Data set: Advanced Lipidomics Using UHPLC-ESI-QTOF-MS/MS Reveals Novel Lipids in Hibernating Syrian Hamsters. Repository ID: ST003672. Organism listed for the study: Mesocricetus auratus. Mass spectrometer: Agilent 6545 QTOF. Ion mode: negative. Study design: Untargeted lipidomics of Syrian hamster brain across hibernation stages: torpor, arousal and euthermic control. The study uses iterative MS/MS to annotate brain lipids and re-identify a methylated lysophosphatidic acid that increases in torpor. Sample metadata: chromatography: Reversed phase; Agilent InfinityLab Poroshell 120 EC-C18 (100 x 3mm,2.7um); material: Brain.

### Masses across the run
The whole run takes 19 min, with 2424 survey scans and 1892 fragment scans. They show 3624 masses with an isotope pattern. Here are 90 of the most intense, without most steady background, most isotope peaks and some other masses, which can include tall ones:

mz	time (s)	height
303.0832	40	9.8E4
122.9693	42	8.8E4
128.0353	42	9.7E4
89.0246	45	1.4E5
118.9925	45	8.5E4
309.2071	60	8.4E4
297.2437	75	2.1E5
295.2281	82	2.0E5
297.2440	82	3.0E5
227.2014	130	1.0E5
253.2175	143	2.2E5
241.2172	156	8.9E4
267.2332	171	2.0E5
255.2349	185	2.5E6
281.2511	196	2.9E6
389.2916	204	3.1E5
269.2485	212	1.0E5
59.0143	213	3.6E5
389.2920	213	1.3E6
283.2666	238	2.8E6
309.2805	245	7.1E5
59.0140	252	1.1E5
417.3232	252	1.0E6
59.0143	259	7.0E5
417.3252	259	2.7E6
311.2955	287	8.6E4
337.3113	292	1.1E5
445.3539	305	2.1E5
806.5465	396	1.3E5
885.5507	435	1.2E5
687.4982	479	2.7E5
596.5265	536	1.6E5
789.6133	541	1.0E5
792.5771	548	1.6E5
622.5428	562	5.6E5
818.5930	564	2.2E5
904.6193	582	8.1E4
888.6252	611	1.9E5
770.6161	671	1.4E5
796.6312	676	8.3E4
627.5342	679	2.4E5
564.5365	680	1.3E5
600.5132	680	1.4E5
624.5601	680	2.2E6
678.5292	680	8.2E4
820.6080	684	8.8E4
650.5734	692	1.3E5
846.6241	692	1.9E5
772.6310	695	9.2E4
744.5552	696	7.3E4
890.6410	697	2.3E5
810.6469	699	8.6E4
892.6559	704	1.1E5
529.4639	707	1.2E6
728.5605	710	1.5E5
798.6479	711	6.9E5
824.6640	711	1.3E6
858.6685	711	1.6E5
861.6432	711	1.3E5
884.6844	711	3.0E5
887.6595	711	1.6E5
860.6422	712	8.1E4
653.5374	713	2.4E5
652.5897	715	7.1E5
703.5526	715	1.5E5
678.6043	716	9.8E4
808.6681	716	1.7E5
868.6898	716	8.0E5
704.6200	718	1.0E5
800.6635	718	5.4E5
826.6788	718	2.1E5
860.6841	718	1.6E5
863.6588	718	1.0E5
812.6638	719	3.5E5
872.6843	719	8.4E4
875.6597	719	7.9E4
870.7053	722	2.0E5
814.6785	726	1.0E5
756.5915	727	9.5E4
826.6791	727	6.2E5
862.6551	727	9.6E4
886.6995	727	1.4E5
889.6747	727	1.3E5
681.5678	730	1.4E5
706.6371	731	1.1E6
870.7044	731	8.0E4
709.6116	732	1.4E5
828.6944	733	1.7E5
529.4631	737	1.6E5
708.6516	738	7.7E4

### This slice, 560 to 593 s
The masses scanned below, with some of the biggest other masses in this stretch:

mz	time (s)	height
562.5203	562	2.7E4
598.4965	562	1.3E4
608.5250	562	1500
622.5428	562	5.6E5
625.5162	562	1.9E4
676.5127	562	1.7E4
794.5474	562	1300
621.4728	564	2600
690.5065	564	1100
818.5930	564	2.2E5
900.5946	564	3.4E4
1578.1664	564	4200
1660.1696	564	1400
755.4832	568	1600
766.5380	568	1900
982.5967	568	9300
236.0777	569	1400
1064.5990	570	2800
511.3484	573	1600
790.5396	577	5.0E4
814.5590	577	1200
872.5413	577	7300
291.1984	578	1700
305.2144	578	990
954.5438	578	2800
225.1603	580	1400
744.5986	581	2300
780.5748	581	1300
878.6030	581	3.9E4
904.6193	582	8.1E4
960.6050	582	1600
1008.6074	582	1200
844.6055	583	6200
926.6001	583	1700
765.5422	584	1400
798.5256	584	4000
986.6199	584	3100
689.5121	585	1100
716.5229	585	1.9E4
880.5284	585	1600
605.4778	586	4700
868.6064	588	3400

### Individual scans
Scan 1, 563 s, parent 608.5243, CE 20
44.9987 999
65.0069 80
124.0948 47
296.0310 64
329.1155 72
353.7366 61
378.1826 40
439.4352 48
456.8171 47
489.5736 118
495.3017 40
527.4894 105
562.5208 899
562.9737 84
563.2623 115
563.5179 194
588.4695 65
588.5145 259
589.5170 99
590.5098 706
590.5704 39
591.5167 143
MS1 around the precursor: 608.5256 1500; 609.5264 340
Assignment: Peaks explained: 590.5098 C37H68NO4-, 562.5208 C36H68NO3-, 44.9987 CHO2-. Ion formula probably C37H70NO5-.

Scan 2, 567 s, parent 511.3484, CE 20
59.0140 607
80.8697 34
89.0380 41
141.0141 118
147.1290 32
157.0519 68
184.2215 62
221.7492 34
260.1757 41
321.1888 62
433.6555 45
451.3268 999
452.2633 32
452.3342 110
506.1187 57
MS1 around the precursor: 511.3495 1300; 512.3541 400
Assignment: Peaks explained: 451.3268 C24H43N4O4-, 260.1757 C15H22N3O-, 59.0140 C2H3O2-. Ion formula probably C26H47N4O6-. Likely class: Lactams.

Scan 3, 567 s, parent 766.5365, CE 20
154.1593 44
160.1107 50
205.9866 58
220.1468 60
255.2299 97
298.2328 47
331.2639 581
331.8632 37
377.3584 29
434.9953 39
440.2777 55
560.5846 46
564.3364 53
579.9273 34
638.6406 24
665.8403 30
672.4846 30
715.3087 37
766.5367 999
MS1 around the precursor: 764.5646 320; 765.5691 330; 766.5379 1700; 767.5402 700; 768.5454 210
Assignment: Ion formula probably C43H77NO8P-.

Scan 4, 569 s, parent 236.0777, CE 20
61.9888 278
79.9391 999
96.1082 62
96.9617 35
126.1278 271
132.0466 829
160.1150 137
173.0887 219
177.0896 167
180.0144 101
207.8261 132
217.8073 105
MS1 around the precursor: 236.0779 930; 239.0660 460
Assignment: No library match. Formula: undetermined. Mass differences fit C4H8 to 180.0144.

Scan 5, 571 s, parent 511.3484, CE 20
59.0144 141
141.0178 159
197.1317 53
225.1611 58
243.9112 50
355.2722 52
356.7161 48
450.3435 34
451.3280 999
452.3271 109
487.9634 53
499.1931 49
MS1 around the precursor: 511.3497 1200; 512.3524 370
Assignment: Peaks explained: 451.3280 C24H43N4O4-, 225.1611 C12H21N2O2-, 197.1317 C15H17-, 59.0144 C2H3O2-. [M+CH3COO]- of C24H44N4O4; best candidate, uncertain: O=C1CCCCC(=O)NCCCCCCNC(=O)CCCCC(=O)NCCCCCCN1. Likely class: Lactams.
Chance of each structure for C24H44N4O4 [M+CH3COO]-:
  O=C1CCCCC(=O)NCCCCCCNC(=O)CCCCC(=O)NCCCCCCN1 0.61
  other 0.39

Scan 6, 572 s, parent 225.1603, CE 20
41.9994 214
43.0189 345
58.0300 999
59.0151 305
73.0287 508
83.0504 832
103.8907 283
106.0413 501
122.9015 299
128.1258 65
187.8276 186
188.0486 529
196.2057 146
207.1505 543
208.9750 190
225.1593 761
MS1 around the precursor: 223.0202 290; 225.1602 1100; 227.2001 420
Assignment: Assigned product ions: 83.0504 C5H7O-, 58.0300 C2H4NO-. Precursor ion composition C12H21N2O2-; no structure assigned.

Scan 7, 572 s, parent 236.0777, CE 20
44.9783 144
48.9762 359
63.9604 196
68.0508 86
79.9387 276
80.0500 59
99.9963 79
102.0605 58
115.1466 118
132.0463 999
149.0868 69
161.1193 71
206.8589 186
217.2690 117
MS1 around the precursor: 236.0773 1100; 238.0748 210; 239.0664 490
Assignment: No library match. Ranked ion formulas (unconfirmed): C12H14NO2S- 0.14.

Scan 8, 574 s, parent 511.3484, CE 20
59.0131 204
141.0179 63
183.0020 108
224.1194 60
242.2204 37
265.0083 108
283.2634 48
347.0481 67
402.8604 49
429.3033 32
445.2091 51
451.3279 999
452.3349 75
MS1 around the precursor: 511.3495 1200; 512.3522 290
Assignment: Ion formula probably C26H47N4O6-. This scan alone may not settle the call.

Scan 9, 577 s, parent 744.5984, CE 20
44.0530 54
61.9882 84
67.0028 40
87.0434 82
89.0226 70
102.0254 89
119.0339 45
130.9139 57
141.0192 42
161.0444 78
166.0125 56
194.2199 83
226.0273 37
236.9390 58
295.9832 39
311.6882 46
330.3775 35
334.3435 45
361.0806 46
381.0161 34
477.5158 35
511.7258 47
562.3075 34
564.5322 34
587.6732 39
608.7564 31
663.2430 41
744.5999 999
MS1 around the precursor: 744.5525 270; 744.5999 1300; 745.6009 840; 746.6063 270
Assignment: Ion formula probably C42H82NO9-. This scan alone may not settle the call.

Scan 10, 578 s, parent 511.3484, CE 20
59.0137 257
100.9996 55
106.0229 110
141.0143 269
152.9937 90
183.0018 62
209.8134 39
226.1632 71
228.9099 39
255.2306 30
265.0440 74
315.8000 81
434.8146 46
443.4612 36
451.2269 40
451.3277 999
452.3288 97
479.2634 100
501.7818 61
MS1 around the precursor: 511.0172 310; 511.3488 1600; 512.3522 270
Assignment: Ion formula probably C26H47N4O6-. This scan alone may not settle the call.

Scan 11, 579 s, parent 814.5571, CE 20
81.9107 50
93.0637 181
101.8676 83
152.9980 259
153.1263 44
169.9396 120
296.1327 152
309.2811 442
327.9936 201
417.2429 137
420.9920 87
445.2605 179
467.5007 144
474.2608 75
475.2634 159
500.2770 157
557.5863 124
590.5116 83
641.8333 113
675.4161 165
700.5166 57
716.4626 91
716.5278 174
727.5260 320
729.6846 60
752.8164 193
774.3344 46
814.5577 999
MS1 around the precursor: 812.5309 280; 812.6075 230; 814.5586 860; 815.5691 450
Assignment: Assigned product ions: 727.5260 C41H76O8P-, 716.4626 C41H67NO7P-, 675.4161 C35H64O10P-, 500.2770 C25H43NO7P-, 475.2634 C20H44O10P-, 309.2811 C20H37O2-. A weak lead: PS 38:2, C44H82NO10P, [M-H]-.

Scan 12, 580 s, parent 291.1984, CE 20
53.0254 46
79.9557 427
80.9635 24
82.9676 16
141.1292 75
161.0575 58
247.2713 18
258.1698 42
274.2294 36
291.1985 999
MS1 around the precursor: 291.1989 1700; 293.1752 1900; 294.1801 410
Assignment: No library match. Ranked ion formulas (unconfirmed): C15H31O3S- 0.13.

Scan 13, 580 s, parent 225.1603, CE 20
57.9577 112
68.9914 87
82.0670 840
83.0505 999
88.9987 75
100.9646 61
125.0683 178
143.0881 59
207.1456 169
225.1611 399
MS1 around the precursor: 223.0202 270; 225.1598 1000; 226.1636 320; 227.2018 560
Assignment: Ion formula probably C12H21N2O2-. The call may need more than this one scan.
Chance of each structure for C12H22N2O2 [M-H]-:
  1,8-diazacyclotetradecane-2,7-dione, O=C1CCCCC(=O)NCCCCCCN1 0.15
  N'-hex-5-enylhexanediamide, C=CCCCCNC(=O)CCCCC(N)=O 0.03
  other 0.82

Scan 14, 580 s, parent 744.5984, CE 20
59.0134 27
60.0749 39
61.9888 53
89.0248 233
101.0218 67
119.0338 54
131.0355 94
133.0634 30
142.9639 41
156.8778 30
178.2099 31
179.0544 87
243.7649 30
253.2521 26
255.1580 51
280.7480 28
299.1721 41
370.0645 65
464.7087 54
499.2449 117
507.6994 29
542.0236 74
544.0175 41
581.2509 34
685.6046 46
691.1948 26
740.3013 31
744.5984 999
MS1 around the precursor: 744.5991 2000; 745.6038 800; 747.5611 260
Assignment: Fragments: 179.0544 C6H11O6-, 131.0355 C5H7O4-, 119.0338 C4H7O4-, 89.0248 C3H5O3-. Ion formula probably C42H82NO9-.

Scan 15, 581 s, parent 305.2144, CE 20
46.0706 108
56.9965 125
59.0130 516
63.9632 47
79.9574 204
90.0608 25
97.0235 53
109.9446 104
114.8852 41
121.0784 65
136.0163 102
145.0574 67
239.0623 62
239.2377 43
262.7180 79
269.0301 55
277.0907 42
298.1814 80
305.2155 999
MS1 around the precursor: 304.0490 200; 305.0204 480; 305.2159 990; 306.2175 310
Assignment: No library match. Ranked ion formulas (unconfirmed): C16H33O3S- 0.20.

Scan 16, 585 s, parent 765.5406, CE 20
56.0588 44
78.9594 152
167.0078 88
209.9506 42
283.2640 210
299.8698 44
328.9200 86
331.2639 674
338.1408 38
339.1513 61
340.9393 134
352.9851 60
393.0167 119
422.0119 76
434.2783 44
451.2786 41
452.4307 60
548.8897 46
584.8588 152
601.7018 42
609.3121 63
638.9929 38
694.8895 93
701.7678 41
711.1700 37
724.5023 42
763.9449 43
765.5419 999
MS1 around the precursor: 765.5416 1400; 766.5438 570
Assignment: Assigned ions: 331.2639 C22H35O2-, 283.2640 C18H35O2-, 78.9594 O3P-. Likely formula C44H79O8P ([M-H]-, ion C44H78O8P-). Likely class: Glycerophospholipids.
Chance of each structure for C44H79O8P [M-H]-:
  CCC=CCC=CCC=CCC=CCCCCCCCCC(=O)OC(COC(=O)CCCCCCCCCCCCCCCC)COP(=O)(O)OCC 0.29
  CCC=CCC=CCC=CCC=CCCCCCCCCC(=O)OC(COC(=O)CCCCCCCCCCCCCCCCC)COP(=O)(O)OC 0.14
  other 0.57

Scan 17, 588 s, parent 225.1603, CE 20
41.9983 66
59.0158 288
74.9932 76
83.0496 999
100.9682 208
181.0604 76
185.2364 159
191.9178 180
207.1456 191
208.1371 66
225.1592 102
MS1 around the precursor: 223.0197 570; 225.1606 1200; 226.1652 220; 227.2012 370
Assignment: Ion formula probably C12H21N2O2-. The call may need more than this one scan.

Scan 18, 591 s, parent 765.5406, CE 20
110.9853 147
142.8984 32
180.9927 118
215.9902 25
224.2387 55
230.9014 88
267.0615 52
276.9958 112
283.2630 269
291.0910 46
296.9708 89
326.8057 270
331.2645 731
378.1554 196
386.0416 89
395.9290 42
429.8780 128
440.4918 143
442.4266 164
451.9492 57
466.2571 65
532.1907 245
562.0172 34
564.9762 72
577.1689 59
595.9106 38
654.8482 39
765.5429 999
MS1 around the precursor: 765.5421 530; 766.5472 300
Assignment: Ion formula probably C44H78O8P-. This scan alone may not settle the call.

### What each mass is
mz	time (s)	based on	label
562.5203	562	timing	probably [M-H]- of the molecule that gives 608.5250 (tentatively C36H69NO3)
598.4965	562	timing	probably [M+Cl]- of the molecule that gives 608.5250 (tentatively C36H69NO3)
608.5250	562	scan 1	tentatively C37H70NO5-, which with 562.5203, 622.5428, 598.4965, 625.5162 and 676.5127 fits [M+HCOO]- of C36H69NO3
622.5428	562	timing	probably [M+CH3COO]- of the molecule that gives 608.5250 (tentatively C36H69NO3)
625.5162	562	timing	probably [M+NO3]- of the molecule that gives 608.5250 (tentatively C36H69NO3)
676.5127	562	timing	probably [M+HCOO+HCOONa]- of the molecule that gives 608.5250 (tentatively C36H69NO3)
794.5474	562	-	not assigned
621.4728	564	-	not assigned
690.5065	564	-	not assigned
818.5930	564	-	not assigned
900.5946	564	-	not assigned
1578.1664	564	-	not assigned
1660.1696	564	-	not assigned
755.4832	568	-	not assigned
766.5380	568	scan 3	tentatively C43H77NO8P-
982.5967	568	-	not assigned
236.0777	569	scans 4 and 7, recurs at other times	not assigned (perhaps background, or a peak's tail)
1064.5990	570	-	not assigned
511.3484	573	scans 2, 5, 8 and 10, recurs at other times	tentatively O=C1CCCCC(=O)NCCCCCCNC(=O)CCCCC(=O)NCCCCCCN1, C24H44N4O4 [M+CH3COO]-, usually a lab contaminant (perhaps background, or a peak's tail)
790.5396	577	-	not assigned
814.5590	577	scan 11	tentatively PS 38:2, C44H82NO10P [M-H]-
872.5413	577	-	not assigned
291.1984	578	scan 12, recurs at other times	not assigned (perhaps background, or a peak's tail)
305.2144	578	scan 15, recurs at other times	not assigned (perhaps background, or a peak's tail)
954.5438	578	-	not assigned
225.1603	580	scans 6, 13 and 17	C12H21N2O2-
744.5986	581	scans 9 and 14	tentatively C42H82NO9-
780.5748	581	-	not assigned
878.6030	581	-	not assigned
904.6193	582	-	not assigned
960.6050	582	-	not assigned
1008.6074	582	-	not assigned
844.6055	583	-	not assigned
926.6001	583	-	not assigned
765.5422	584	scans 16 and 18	probably C44H79O8P [M-H]-
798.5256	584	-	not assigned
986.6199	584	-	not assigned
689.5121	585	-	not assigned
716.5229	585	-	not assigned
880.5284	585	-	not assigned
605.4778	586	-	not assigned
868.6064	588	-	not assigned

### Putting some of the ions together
- At 562 s, 6 masses probably come from one molecule, C36H69NO3: 608.5250 [M+HCOO]-, 562.5203 [M-H]-, 622.5428 [M+CH3COO]-, 598.4965 [M+Cl]-, 625.5162 [M+NO3]- and 676.5127 [M+HCOO+HCOONa]-.